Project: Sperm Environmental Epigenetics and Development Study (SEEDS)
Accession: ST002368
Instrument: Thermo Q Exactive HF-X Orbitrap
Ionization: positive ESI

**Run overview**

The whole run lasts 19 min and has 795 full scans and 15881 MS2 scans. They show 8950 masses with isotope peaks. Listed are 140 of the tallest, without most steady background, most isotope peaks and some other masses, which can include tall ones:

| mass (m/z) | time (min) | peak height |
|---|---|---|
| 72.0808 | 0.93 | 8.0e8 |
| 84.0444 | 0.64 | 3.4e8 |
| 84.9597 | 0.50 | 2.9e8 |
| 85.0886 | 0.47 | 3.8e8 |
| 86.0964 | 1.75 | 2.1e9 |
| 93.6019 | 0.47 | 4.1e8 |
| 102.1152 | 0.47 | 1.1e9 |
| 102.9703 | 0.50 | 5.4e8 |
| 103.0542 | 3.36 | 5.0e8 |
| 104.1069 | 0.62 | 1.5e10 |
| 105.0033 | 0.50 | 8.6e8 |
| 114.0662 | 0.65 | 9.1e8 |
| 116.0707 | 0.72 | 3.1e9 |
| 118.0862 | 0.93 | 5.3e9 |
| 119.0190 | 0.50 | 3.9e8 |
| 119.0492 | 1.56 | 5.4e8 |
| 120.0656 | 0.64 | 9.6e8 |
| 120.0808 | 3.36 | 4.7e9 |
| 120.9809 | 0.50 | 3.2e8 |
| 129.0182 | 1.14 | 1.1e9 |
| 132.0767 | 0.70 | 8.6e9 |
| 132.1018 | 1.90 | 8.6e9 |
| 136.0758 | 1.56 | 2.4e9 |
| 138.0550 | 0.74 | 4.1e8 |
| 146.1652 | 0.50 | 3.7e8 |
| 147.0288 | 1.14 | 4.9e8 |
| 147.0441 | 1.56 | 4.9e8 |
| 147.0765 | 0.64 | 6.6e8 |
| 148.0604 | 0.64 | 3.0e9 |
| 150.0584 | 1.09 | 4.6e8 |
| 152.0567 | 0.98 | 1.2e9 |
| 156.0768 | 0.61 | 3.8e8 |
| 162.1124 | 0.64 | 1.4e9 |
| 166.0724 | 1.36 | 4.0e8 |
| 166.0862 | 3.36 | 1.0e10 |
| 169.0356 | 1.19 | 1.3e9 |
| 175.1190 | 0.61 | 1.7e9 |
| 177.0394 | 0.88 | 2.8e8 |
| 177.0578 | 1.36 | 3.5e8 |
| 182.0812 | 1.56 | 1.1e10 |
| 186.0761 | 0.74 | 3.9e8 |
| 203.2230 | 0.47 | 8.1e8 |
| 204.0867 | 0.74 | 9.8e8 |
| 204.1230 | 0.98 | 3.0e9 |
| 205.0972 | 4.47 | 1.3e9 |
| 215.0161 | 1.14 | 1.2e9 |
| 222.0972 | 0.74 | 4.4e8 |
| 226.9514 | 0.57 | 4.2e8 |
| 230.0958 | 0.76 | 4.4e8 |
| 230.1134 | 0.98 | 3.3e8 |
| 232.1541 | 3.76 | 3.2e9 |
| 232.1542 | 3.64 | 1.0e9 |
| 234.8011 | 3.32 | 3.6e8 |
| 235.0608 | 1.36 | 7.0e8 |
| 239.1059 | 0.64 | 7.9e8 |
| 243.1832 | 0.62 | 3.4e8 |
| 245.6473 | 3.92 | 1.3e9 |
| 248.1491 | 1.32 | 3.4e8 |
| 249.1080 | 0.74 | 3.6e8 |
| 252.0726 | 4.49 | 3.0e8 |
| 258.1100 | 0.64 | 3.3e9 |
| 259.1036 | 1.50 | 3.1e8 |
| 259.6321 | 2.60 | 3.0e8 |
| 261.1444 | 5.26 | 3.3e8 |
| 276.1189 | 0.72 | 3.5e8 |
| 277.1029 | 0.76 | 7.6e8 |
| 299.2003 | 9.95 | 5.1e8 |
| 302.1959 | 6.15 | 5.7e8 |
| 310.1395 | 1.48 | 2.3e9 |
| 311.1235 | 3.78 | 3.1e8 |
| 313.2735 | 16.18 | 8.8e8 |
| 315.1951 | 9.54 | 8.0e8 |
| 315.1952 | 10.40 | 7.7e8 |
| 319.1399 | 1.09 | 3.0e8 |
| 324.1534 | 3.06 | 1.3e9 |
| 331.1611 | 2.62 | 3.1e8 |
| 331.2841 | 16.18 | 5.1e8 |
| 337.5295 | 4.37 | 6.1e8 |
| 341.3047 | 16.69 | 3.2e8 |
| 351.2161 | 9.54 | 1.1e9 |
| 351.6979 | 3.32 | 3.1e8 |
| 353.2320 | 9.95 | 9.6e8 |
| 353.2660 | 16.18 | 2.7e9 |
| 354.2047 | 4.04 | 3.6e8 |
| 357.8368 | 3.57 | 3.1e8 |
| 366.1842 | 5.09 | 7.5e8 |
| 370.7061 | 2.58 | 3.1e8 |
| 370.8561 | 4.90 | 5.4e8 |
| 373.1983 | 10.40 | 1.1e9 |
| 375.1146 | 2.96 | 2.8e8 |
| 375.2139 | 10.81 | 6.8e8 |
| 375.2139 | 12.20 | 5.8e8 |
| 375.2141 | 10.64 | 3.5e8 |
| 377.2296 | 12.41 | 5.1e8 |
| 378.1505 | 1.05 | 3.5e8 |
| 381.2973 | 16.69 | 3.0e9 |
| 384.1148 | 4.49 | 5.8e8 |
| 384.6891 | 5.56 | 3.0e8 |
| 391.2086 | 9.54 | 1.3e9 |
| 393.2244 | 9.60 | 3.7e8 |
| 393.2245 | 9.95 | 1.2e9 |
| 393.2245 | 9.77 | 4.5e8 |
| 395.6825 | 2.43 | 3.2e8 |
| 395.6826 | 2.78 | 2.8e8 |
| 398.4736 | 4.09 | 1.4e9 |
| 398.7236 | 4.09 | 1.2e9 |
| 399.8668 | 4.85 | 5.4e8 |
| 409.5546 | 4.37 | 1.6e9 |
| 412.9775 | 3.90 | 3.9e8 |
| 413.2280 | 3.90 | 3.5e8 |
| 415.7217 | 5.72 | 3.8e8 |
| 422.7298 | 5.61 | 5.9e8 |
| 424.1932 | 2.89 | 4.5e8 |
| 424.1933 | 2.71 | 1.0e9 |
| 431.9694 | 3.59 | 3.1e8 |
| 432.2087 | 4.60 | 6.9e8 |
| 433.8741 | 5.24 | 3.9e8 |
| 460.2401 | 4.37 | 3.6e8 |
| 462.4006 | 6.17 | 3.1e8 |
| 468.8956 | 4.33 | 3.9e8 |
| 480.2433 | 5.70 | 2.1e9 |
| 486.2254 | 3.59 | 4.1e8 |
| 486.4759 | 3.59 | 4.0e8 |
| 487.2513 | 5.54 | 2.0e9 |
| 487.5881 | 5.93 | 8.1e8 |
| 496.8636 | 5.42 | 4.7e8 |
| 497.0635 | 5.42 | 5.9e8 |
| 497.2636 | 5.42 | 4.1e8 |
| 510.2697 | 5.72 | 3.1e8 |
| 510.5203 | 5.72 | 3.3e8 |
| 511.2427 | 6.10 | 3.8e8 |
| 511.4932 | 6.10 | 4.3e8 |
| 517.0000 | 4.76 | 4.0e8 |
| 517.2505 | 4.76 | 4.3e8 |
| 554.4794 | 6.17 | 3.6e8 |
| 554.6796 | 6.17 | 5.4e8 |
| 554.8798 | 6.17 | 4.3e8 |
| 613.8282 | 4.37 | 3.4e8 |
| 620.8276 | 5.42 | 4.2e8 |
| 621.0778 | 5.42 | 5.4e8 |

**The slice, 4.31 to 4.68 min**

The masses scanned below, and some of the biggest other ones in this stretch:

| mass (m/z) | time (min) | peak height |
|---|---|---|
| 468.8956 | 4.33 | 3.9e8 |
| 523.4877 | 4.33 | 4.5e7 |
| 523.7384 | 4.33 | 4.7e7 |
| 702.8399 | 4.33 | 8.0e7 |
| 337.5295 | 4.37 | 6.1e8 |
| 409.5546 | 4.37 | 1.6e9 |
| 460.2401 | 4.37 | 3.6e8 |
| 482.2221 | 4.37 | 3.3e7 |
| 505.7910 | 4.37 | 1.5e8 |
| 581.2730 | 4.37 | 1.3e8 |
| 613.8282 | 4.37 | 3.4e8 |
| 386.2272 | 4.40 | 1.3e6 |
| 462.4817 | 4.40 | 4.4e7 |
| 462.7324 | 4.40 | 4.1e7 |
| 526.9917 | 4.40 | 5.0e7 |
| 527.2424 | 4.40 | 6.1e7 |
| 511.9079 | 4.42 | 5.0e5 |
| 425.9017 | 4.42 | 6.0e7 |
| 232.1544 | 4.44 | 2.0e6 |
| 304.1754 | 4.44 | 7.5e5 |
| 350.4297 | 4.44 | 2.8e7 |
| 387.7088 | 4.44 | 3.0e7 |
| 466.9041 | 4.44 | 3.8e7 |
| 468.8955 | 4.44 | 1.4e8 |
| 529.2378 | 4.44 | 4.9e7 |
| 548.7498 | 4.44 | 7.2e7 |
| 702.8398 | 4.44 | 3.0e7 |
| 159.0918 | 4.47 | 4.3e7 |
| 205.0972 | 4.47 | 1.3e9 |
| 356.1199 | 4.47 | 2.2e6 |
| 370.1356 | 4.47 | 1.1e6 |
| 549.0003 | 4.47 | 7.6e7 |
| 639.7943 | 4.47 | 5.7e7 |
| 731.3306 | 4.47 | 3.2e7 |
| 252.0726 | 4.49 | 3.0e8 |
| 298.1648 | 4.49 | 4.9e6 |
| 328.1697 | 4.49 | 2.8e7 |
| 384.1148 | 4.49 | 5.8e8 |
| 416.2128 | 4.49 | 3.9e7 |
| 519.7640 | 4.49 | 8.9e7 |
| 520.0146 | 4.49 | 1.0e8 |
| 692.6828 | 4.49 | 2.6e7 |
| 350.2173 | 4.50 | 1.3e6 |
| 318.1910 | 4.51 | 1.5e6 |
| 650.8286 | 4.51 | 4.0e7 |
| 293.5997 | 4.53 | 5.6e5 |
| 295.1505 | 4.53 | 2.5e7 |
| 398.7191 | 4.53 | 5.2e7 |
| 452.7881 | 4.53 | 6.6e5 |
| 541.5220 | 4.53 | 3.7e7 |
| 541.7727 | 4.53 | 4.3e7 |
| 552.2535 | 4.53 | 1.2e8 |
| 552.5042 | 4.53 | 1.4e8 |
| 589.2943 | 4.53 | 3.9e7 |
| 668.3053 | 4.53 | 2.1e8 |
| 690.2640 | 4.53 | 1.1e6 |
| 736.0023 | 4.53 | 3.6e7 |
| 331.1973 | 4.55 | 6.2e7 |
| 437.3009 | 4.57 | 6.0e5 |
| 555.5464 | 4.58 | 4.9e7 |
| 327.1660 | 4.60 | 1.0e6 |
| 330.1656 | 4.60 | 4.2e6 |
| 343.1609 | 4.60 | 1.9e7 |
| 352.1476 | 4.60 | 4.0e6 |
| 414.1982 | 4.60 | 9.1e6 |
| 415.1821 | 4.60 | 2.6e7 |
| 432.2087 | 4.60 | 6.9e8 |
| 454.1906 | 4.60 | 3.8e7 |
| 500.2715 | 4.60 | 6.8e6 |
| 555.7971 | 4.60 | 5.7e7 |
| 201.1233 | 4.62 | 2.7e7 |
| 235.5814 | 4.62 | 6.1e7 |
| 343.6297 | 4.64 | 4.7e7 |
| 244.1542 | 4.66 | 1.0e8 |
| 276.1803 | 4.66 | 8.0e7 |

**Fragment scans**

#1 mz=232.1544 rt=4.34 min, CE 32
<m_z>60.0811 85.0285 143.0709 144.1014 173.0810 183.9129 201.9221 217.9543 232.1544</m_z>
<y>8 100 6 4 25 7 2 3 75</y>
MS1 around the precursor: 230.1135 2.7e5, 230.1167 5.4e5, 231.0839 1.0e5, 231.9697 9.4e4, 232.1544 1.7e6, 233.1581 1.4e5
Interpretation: C11H22NO4, seen as [M]+: CAR 4:0.
Annotated peaks:
232.1544 C11H22NO4+ precursor
173.0810 C8H13O4+ (C3H9N lost)
144.1014 C7H14NO2+ (C4H8O2 lost)
85.0285 C4H5O2+
60.0811 C3H10N+

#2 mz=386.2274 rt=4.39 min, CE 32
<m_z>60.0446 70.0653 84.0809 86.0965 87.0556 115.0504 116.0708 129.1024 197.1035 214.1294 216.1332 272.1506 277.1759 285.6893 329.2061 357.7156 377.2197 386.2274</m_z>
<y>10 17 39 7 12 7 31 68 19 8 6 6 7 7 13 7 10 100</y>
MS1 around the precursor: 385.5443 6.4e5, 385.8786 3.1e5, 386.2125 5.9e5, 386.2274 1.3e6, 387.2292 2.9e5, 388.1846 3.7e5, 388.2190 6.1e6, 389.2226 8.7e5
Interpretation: By mass alone: 129.1024 C6H13N2O+, 116.0708 C5H10NO2+, 115.0504 C4H7N2O2+, 87.0556 C3H7N2O+, 86.0965 C5H12N+, 84.0809 C5H10N+, 70.0653 C4H8N+, 60.0446 C2H6NO+. Ranked ion formulas (unconfirmed): C18H32N3O6+ 0.15. The spectrum may be mixed.

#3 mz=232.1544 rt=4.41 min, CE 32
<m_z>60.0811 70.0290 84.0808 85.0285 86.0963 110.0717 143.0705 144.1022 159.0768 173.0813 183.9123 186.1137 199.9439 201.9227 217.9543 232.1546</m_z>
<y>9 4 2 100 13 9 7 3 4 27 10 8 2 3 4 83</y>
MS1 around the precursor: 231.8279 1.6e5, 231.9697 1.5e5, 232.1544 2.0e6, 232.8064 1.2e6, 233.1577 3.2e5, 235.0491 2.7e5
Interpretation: Level 3: CAR 4:0 | C11H21NO4 | [M+H]+.
Annotated peaks:
232.1546 C11H22NO4+ precursor
173.0813 C8H13O4+ (C3H9N lost)
143.0705 C7H11O3+ (C4H11NO lost)
86.0963 C5H12N+
85.0285 C4H5O2+
70.0290 C3H4NO+
60.0811 C3H10N+

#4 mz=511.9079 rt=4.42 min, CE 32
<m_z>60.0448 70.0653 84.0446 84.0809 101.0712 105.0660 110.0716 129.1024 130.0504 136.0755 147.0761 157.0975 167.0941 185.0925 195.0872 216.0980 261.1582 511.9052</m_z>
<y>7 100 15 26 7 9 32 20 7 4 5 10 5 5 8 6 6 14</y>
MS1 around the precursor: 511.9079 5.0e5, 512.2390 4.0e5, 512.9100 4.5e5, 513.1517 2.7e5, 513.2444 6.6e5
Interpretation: By mass alone: 157.0975 C7H13N2O2+, 130.0504 C5H8NO3+, 129.1024 C6H13N2O+, 110.0716 C5H8N3+, 105.0660 C3H9N2O2+, 101.0712 C4H9N2O+, 84.0809 C5H10N+, 84.0446 C4H6NO+, 70.0653 C4H8N+, 60.0448 C2H6NO+.

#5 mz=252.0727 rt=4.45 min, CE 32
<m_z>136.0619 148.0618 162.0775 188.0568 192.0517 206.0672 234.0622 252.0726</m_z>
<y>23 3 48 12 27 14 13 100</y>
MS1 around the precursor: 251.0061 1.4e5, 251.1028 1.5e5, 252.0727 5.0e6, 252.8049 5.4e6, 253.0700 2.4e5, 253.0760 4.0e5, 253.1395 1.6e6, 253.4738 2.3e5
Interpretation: Likely 2-(9H-purin-6-ylamino)butanedioic acid, O=C(O)CC(Nc1ncnc2[nH]cnc12)C(=O)O (C9H9N5O4, [M+H]+). Confidence 0.71. Likely class: Carboxylic acids and derivatives. The spectrum may be mixed.
Structure candidates for C9H9N5O4 [M+H]+, most likely first:
0.71 2-(9H-purin-6-ylamino)butanedioic acid, O=C(O)CC(Nc1ncnc2[nH]cnc12)C(=O)O
0.29 other
Annotated peaks:
252.0726 C9H10N5O4+ precursor
234.0622 C9H8N5O3+ (H2O lost)
206.0672 C8H8N5O2+ (CH2O2 lost)
192.0517 C7H6N5O2+ from *C(Nc1ncnc2[nH]cnc12)C(=O)O
188.0568 C8H6N5O+ (CH2O2 + H2O lost)
162.0775 C7H8N5+ (C2H2O4 lost)
148.0618 C6H6N5+
136.0619 C5H6N5+ protonated adenine

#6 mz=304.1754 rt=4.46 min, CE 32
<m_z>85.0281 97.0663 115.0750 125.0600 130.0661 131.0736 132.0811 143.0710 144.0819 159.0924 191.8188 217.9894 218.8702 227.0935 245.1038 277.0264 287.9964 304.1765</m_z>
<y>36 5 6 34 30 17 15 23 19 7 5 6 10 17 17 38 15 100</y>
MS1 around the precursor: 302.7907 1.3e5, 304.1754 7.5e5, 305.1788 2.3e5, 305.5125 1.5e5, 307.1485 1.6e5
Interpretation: Ion formula C14H26NO6+; adduct and structure open. This scan alone may not settle the call. Confidence 0.96.
Annotated peaks:
304.1765 C14H26NO6+ precursor
143.0710 C7H11O3+
132.0811 C9H10N+
131.0736 C9H9N+•
130.0661 C9H8N+
125.0600 C7H9O2+
115.0750 C6H11O2+
85.0281 C4H5O2+

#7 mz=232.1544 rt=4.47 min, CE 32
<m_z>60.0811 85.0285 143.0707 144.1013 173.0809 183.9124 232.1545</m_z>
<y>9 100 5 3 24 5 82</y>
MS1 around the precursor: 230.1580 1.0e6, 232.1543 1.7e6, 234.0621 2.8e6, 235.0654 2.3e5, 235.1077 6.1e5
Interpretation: CAR 4:0, C11H22NO4, [M]+ (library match). (acylcarnitine).
Annotated peaks:
232.1545 C11H22NO4+ precursor
173.0809 C8H13O4+ (C3H9N lost)
144.1013 C7H14NO2+ (C4H8O2 lost)
85.0285 C4H5O2+
60.0811 C3H10N+

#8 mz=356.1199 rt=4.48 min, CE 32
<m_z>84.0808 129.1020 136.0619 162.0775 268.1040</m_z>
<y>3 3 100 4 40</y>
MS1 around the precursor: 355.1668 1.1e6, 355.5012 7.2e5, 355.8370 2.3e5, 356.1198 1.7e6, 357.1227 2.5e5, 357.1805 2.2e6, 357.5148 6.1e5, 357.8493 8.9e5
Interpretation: Tentative composition C13H18N5O7+. Confidence 0.64.
Structure candidates for C13H17N5O7 [M+H]+, most likely first:
0.13 O=C(Nc1ncnc2c1ncn2C1OC(CO)C(O)C1O)C(O)CO (in silico)
0.87 other
Annotated peaks:
268.1040 C10H14N5O4+ (C3H4O3 lost)
162.0775 C7H8N5+
136.0619 C5H6N5+

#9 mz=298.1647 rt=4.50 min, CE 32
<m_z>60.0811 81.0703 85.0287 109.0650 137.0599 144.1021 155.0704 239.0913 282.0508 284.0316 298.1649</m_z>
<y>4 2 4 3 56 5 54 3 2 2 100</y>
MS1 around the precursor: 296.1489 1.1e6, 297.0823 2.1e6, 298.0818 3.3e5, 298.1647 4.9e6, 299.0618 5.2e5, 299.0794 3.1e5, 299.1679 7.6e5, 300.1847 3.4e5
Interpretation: Ion formula C15H24NO5+; adduct and structure open. Confidence 0.99.
Annotated peaks:
298.1649 C15H24NO5+ precursor
239.0913 C12H15O5+ (C3H9N lost)
155.0704 C8H11O3+
144.1021 C7H14NO2+
137.0599 C8H9O2+
109.0650 C7H9O+
85.0287 C4H5O2+
60.0811 C3H10N+

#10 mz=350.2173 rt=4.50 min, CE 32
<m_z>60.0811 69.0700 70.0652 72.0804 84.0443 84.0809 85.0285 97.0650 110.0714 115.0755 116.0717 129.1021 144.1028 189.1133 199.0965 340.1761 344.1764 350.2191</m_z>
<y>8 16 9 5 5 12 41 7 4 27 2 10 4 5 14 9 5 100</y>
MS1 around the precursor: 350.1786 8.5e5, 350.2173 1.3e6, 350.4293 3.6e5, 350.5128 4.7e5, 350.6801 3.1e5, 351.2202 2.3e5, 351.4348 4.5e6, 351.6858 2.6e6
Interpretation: Ranked ion formulas (unconfirmed): C16H32NO7+ 0.58. If C16H32NO7+: peaks explained: 115.0755 C6H11O2+, 97.0650 C6H9O+, 85.0285 C4H5O2+, 69.0700 C5H9+. The spectrum may be mixed.

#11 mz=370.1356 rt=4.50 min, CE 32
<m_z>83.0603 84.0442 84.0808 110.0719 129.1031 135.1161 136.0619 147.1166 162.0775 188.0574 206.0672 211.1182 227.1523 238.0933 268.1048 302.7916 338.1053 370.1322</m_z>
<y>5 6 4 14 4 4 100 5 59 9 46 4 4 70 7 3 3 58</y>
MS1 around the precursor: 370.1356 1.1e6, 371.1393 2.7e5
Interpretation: Mass differences fit C5H8O4 to 238.0933. Ranked ion formulas (unconfirmed): C14H20N5O7+ 0.68. If right, neutral C14H19N5O7, [M+H]+. If C14H20N5O7+: assigned ions: 268.1048 C10H14N5O4+, 238.0933 C9H12N5O3+, 206.0672 C8H8N5O2+, 188.0574 C8H6N5O+, 162.0775 C7H8N5+, 147.1166 C11H15+, 136.0619 C5H6N5+, 135.1161 C10H15+, 110.0719 C5H8N3+, 84.0808 C5H10N+, 84.0442 C4H6NO+, 83.0603 C4H7N2+.

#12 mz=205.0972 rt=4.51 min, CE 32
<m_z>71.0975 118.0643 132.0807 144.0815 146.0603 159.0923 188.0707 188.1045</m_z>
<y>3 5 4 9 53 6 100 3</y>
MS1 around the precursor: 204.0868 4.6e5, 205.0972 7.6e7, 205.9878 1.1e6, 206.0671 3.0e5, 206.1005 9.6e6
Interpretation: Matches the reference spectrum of Tryptophan. Formula C11H12N2O2, ion [M+H]+, structure NC(Cc1c[nH]c2ccccc12)C(=O)O. Could also be O=C(O)CNCc1c[nH]c2ccccc12. Class: Organoheterocyclic compounds > Indoles and derivatives.
Annotated peaks:
188.0707 C11H10NO2+ (NH3 lost)
159.0923 C10H11N2+ (CH2O2 lost)
146.0603 C9H8NO+ (C2H5NO lost)
144.0815 C10H10N+ (CH3NO2 lost)
132.0807 C9H10N+ (C2H3NO2 lost)
118.0643 C8H8N+ (C3H5NO2 lost)

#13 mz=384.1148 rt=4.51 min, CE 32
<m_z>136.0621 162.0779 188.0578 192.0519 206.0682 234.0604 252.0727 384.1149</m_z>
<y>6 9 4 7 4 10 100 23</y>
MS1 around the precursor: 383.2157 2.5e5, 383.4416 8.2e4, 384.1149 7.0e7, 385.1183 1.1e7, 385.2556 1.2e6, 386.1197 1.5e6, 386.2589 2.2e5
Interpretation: S-N6-succinyladenosine, C14H17N5O8, [M+H]+, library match (level 2). SMILES O=C(O)CC(Nc1ncnc2c1ncn2C1OC(CO)C(O)C1O)C(=O)O. Compound class: Nucleosides, nucleotides, and analogues / Purine nucleosides.
Annotated peaks:
384.1149 C14H18N5O8+ precursor
252.0727 C9H10N5O4+ from *n1cnc2c(NC(CC(=O)O)C(=O)O)ncnc21
234.0604 C8H12NO7+
206.0682 C8H8N5O2+
192.0519 C7H6N5O2+
162.0779 C7H8N5+
136.0621 C5H6N5+ protonated adenine

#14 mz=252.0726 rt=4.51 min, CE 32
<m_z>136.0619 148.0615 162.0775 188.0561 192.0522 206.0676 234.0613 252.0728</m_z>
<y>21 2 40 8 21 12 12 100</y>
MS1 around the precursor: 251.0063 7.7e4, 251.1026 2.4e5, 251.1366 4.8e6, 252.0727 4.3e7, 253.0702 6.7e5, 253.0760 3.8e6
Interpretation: Appears at about the same time as scan 13, whose fragments include this mass, so it may be a piece broken off in the ion source. Going by this scan only: Ion formula C9H10N5O4+; adduct and structure open. Confidence 1.00. Likely class: Carboxylic acids and derivatives.
Annotated peaks:
252.0728 C9H10N5O4+ precursor
234.0613 C9H8N5O3+ (H2O lost)
206.0676 C8H8N5O2+ (CH2O2 lost)
192.0522 C7H6N5O2+ (C2H4O2 lost)
188.0561 C8H6N5O+ (CH2O2 + H2O lost)
162.0775 C7H8N5+ (C2H2O4 lost)
136.0619 C5H6N5+

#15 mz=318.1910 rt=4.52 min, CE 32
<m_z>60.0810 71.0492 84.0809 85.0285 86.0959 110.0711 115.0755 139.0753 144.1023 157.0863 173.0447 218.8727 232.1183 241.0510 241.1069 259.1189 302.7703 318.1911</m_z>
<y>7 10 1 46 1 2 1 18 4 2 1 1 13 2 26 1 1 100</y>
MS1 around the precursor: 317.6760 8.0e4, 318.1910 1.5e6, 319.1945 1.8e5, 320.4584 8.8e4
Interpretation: Lipid: CAR 8:1;O2 (C15H27NO6, [M+H]+).
Annotated peaks:
318.1911 C15H28NO6+ precursor
241.1069 C12H17O5+
232.1183 C10H18NO5+ (C5H10O lost)
157.0863 C8H13O3+
144.1023 C7H14NO2+
139.0753 C8H11O2+
85.0285 C4H5O2+
71.0492 C4H7O+
60.0810 C3H10N+

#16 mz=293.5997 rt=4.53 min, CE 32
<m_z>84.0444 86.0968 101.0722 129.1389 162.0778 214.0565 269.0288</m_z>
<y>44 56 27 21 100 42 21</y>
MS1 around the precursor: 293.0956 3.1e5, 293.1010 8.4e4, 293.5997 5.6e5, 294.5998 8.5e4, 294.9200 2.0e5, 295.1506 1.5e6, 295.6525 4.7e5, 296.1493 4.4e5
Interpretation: By mass alone: 86.0968 C5H12N+, 84.0444 C4H6NO+.

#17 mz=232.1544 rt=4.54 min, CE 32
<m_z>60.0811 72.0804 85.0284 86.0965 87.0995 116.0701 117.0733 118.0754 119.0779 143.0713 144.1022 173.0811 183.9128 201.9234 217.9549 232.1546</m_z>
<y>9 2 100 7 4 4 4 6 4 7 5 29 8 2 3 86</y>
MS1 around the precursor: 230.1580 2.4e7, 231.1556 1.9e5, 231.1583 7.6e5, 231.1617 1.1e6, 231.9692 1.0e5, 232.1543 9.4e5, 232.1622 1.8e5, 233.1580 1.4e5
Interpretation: Level 3: CAR 4:0 | C11H21NO4 | [M+H]+.
Annotated peaks:
232.1546 C11H22NO4+ precursor
173.0811 C8H13O4+ (C3H9N lost)
144.1022 C7H14NO2+ (C4H8O2 lost)
143.0713 C7H11O3+ (C4H11NO lost)
86.0965 C5H12N+
85.0284 C4H5O2+
60.0811 C3H10N+

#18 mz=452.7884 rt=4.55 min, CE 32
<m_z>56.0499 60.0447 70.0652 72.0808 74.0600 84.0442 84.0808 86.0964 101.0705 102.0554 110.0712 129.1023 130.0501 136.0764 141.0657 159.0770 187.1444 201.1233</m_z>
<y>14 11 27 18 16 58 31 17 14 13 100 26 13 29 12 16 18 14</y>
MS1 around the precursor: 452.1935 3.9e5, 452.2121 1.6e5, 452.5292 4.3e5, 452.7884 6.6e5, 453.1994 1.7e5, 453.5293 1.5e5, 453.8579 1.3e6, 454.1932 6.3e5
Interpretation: By mass alone: 159.0770 C6H11N2O3+, 141.0657 C6H9N2O2+, 136.0764 C8H10NO+, 130.0501 C5H8NO3+, 129.1023 C6H13N2O+, 110.0712 C5H8N3+, 102.0554 C4H8NO2+, 101.0705 C4H9N2O+, 86.0964 C5H12N+, 84.0808 C5H10N+, 84.0442 C4H6NO+, 74.0600 C3H8NO+, 72.0808 C4H10N+, 70.0652 C4H8N+, 60.0447 C2H6NO+, 56.0499 C3H6N+. The spectrum may be mixed.

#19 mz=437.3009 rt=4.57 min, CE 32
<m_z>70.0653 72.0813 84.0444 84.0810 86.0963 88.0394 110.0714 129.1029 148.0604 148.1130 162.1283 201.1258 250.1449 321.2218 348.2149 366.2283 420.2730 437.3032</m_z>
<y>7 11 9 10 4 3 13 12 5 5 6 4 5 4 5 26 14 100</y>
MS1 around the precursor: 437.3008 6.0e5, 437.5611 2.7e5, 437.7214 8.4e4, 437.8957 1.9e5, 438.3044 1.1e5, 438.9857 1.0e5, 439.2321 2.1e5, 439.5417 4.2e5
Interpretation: By mass alone: 162.1283 C11H16N+, 148.0604 C5H10NO4+, 129.1029 C6H13N2O+, 110.0714 C5H8N3+, 88.0394 C3H6NO2+, 86.0963 C5H12N+, 84.0810 C5H10N+, 84.0444 C4H6NO+, 72.0813 C4H10N+, 70.0653 C4H8N+.

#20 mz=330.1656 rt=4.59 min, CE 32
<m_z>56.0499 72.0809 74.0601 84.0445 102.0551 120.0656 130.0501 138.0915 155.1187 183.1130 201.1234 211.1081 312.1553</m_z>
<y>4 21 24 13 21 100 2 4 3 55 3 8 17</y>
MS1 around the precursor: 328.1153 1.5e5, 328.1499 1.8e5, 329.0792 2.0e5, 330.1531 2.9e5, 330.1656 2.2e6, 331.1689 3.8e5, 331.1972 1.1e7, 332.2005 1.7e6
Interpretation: Ion formula C14H24N3O6+; adduct and structure open. Confidence 1.00.
Annotated peaks:
312.1553 C14H22N3O5+ (H2O lost)
211.1081 C10H15N2O3+
183.1130 C9H15N2O2+
120.0656 C4H10NO3+
102.0551 C4H8NO2+
84.0445 C4H6NO+
74.0601 C3H8NO+
72.0809 C4H10N+

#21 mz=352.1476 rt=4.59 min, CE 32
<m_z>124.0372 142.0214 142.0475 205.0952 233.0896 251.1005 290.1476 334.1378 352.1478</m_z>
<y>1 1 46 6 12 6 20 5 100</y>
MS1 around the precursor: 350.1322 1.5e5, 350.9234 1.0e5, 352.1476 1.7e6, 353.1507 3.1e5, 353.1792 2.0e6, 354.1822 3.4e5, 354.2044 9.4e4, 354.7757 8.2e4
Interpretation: Ion C14H23N3NaO6+, likely [M+Na]+ of C14H23N3O6; structure open. Confidence 0.96.
Annotated peaks:
352.1478 C14H23N3NaO6+ precursor
334.1378 C14H21N3NaO5+ (H2O lost)
290.1476 C13H21N3NaO3+ (CH2O3 lost)
251.1005 C10H16N2NaO4+
233.0896 C10H14N2NaO3+
205.0952 C9H14N2NaO2+
142.0475 C4H9NNaO3+

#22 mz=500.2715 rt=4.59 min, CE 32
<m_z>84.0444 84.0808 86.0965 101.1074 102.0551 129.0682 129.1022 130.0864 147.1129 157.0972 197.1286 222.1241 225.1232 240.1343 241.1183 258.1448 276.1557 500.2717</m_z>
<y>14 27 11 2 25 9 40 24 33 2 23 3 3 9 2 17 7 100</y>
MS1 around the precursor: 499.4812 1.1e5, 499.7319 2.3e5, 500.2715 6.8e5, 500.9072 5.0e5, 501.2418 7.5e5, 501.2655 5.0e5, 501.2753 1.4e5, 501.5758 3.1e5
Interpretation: Ion C22H38N5O8+, likely [M+H]+ of C22H37N5O8; structure open. Confidence 0.98. Likely class: Polypeptides.
Annotated peaks:
500.2717 C22H38N5O8+ precursor
276.1557 C11H22N3O5+
258.1448 C11H20N3O4+
240.1343 C11H18N3O3+
225.1232 C11H17N2O3+
222.1241 C11H16N3O2+
197.1286 C10H17N2O2+
157.0972 C7H13N2O2+
147.1129 C6H15N2O2+
130.0864 C6H12NO2+
129.1022 C6H13N2O+
102.0551 C4H8NO2+
101.1074 C5H13N2+
86.0965 C5H12N+
84.0808 C5H10N+
84.0444 C4H6NO+

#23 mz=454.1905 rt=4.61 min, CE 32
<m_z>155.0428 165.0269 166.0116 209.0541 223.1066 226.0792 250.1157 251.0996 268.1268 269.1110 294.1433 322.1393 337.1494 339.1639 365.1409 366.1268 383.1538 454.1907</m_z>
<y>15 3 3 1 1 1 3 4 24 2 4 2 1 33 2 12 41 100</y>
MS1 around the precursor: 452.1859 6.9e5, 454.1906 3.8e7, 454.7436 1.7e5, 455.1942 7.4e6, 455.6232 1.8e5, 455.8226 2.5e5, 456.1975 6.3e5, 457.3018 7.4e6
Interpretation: Ion C17H29N5NaO8+, likely [M+Na]+ of C17H29N5O8; structure open. Confidence 0.99.
Annotated peaks:
454.1907 C17H29N5NaO8+ precursor
383.1538 C14H24N4NaO7+ (C3H5NO lost)
366.1268 C14H21N3NaO7+ (C3H8N2O lost)
339.1639 C13H24N4NaO5+
322.1393 C15H20N3O5+
294.1433 C12H21N3NaO4+
269.1110 C10H18N2NaO5+
268.1268 C10H19N3NaO4+
165.0269 C5H6N2NaO3+
155.0428 C4H8N2NaO3+

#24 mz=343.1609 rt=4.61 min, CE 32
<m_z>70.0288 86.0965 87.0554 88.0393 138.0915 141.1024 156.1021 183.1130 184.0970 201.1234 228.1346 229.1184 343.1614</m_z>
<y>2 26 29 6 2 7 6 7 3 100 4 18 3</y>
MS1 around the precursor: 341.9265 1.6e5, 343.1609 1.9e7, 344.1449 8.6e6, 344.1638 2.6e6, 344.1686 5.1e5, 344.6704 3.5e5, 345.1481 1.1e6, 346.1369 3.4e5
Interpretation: Tentative composition C14H23N4O6+. Confidence 0.81.
Annotated peaks:
343.1614 C14H23N4O6+ precursor
229.1184 C10H17N2O4+
228.1346 C10H18N3O3+
201.1234 C9H17N2O3+
183.1130 C9H15N2O2+
156.1021 C8H14NO2+
141.1024 C7H13N2O+
88.0393 C3H6NO2+
87.0554 C3H7N2O+
86.0965 C5H12N+

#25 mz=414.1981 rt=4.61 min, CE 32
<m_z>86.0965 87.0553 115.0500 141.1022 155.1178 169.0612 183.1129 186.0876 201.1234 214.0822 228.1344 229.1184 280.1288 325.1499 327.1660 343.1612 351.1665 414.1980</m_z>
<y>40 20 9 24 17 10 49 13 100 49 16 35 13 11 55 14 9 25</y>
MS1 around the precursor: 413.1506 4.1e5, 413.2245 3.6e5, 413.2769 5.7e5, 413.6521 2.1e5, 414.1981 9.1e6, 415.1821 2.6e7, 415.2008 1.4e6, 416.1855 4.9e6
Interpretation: Ion formula C17H28N5O7+; adduct and structure open. Confidence 0.95. Likely class: Polypeptides.
Annotated peaks:
414.1980 C17H28N5O7+ precursor
351.1665 C16H23N4O5+ (CH5NO2 lost)
343.1612 C14H23N4O6+ (C3H5NO lost)
327.1660 C14H23N4O5+ (C3H5NO2 lost)
325.1499 C14H21N4O5+ (C3H7NO2 lost)
280.1288 C13H18N3O4+
229.1184 C10H17N2O4+
228.1344 C10H18N3O3+
214.0822 C8H12N3O4+
201.1234 C9H17N2O3+
186.0876 C7H12N3O3+
183.1129 C9H15N2O2+
169.0612 C7H9N2O3+
155.1178 C8H15N2O+
141.1022 C7H13N2O+
115.0500 C4H7N2O2+
87.0553 C3H7N2O+
86.0965 C5H12N+

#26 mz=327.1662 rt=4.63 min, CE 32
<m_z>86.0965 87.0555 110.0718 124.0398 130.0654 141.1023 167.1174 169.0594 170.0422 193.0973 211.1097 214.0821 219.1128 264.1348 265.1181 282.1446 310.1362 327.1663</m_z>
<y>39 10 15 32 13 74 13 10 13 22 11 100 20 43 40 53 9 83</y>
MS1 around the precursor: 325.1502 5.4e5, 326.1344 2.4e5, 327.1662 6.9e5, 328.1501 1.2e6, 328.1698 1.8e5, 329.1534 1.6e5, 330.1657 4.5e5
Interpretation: Elutes with scan 25, which has this ion among its fragments, so it may be a piece broken off in the ion source. From this scan alone: Ion formula C14H23N4O5+; adduct and structure open. Confidence 0.99.
Annotated peaks:
327.1663 C14H23N4O5+ precursor
282.1446 C13H20N3O4+ (CH3NO lost)
265.1181 C13H17N2O4+ (CH6N2O lost)
264.1348 C13H18N3O3+ (CH5NO2 lost)
219.1128 C12H15N2O2+
214.0821 C8H12N3O4+
211.1097 C13H13N3+•
193.0973 C10H13N2O2+
167.1174 C9H15N2O+
141.1023 C7H13N2O+
130.0654 C9H8N+
124.0398 C6H6NO2+
110.0718 C5H8N3+
87.0555 C3H7N2O+
86.0965 C5H12N+

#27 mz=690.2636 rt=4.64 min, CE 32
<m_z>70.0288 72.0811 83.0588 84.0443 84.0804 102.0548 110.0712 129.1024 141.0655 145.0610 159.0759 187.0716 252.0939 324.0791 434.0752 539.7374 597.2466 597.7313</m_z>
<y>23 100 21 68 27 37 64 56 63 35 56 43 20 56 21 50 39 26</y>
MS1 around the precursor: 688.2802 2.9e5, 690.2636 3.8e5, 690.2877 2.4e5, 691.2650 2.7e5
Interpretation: By mass alone: 145.0610 C5H9N2O3+, 141.0655 C6H9N2O2+, 129.1024 C6H13N2O+, 110.0712 C5H8N3+, 102.0548 C4H8NO2+, 84.0804 C5H10N+, 84.0443 C4H6NO+, 72.0811 C4H10N+, 70.0288 C3H4NO+. Ranked ion formulas (unconfirmed): C34H41N3NaO11+ 0.15.

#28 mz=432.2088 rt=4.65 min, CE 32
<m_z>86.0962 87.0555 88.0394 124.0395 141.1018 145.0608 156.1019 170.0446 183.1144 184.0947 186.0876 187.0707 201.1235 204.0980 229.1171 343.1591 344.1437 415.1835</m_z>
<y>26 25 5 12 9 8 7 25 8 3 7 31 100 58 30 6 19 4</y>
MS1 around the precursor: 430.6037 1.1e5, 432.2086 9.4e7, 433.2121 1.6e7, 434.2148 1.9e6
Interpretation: Elutes with scan 23, and the two masses fit one molecule, C17H29N5O8, as [M+Na]+ there and [M+H]+ here. That would make the ion C17H30N5O8+.
Annotated peaks:
229.1171 C8H15N5O3+•
204.0980 C7H14N3O4+
201.1235 C9H17N2O3+
187.0707 C7H11N2O4+
186.0876 C7H12N3O3+
170.0446 C7H8NO4+
156.1019 C8H14NO2+
145.0608 C5H9N2O3+
141.1018 C7H13N2O+
124.0395 C6H6NO2+
88.0394 C3H6NO2+
87.0555 C3H7N2O+
86.0962 C5H12N+

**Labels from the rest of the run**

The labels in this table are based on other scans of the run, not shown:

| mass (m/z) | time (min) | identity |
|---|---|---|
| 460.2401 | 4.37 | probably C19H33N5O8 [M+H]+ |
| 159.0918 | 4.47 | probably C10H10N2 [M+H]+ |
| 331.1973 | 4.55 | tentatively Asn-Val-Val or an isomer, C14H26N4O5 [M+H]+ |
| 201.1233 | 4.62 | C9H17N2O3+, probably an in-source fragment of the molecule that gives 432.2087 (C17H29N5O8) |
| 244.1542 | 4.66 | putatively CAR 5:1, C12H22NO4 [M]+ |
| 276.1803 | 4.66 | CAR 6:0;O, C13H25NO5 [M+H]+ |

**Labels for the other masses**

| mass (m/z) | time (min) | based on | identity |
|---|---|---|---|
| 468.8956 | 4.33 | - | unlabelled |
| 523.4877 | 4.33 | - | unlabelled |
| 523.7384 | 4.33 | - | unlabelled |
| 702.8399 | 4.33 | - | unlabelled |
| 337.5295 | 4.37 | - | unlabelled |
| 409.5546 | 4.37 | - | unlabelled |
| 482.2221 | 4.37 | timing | probably [M+Na]+ of the molecule that gives 460.2401 (C19H33N5O8) |
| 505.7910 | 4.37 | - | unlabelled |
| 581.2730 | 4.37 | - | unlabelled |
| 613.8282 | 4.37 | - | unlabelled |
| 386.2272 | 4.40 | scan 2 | unlabelled |
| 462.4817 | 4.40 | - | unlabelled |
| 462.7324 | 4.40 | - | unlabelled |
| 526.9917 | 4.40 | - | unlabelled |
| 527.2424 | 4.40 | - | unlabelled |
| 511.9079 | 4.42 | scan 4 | unlabelled |
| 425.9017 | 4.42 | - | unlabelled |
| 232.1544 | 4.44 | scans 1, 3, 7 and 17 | putatively CAR 4:0, C11H22NO4 [M]+ |
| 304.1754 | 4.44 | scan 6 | probably C14H26NO6+ |
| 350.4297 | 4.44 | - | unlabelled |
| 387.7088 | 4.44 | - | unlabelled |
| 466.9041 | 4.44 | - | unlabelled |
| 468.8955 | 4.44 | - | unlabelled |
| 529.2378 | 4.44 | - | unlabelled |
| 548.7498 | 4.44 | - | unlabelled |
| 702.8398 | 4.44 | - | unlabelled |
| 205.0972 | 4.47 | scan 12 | putatively Tryptophan or an isomer, C11H12N2O2 [M+H]+ |
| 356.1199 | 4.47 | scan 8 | tentatively C13H18N5O7+ |
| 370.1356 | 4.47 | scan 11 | unlabelled |
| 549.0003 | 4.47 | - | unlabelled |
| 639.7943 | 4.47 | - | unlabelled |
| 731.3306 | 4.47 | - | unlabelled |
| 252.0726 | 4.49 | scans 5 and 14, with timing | likely 2-(9H-purin-6-ylamino)butanedioic acid, C9H9N5O4 [M+H]+ (the spectrum may be mixed), though it may just be an in-source fragment of the molecule that gives 384.1148 (putatively S-N6-succinyladenosine) |
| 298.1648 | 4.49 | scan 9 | C15H24NO5+ |
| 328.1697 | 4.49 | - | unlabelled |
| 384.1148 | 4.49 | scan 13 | putatively S-N6-succinyladenosine, C14H17N5O8 [M+H]+ |
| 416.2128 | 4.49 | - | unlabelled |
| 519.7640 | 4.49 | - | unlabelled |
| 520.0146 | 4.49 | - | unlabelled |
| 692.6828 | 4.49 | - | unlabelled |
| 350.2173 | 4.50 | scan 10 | unlabelled |
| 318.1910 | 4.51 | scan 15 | CAR 8:1;O2, C15H27NO6 [M+H]+ |
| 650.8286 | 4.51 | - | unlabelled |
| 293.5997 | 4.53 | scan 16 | unlabelled |
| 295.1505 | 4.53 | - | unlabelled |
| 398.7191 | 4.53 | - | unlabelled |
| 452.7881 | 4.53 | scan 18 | unlabelled |
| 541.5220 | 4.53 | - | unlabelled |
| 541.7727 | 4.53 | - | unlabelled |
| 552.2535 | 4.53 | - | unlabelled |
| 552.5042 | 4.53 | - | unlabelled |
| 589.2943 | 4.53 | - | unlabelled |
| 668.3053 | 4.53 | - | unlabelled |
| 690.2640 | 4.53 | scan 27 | unlabelled |
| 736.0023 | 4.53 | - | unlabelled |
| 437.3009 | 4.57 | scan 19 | unlabelled |
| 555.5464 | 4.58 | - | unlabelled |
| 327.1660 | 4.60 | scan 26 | C14H23N4O5+ |
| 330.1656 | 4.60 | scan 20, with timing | probably [M+H]+ of the molecule that gives 352.1476 (C14H23N3O6) |
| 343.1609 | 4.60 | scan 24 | tentatively C14H23N4O6+ |
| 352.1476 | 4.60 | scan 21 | probably C14H23N3O6 [M+Na]+ |
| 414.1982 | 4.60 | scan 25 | C17H28N5O7+ |
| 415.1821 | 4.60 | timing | probably [M+H-NH3]+ of the molecule that gives 432.2087 (C17H29N5O8) |
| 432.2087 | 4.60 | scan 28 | probably C17H29N5O8 [M+H]+ |
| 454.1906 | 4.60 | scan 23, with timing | probably [M+Na]+ of the molecule that gives 432.2087 (C17H29N5O8) |
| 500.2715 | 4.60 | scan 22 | probably C22H37N5O8 [M+H]+ |
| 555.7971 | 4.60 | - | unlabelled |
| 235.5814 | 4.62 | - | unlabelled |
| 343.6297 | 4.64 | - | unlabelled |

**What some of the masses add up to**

- At 4.37 min, 2 masses probably come from one molecule, C19H33N5O8: 460.2401 [M+H]+ and 482.2221 [M+Na]+.
- At 4.60 min, 4 masses probably come from one molecule, C17H29N5O8: 432.2087 [M+H]+, 454.1906 [M+Na]+, 415.1821 [M+H-NH3]+ and 201.1233 fragment.
- At 4.60 min, 2 masses probably come from one molecule, C14H23N3O6: 352.1476 [M+Na]+ and 330.1656 [M+H]+.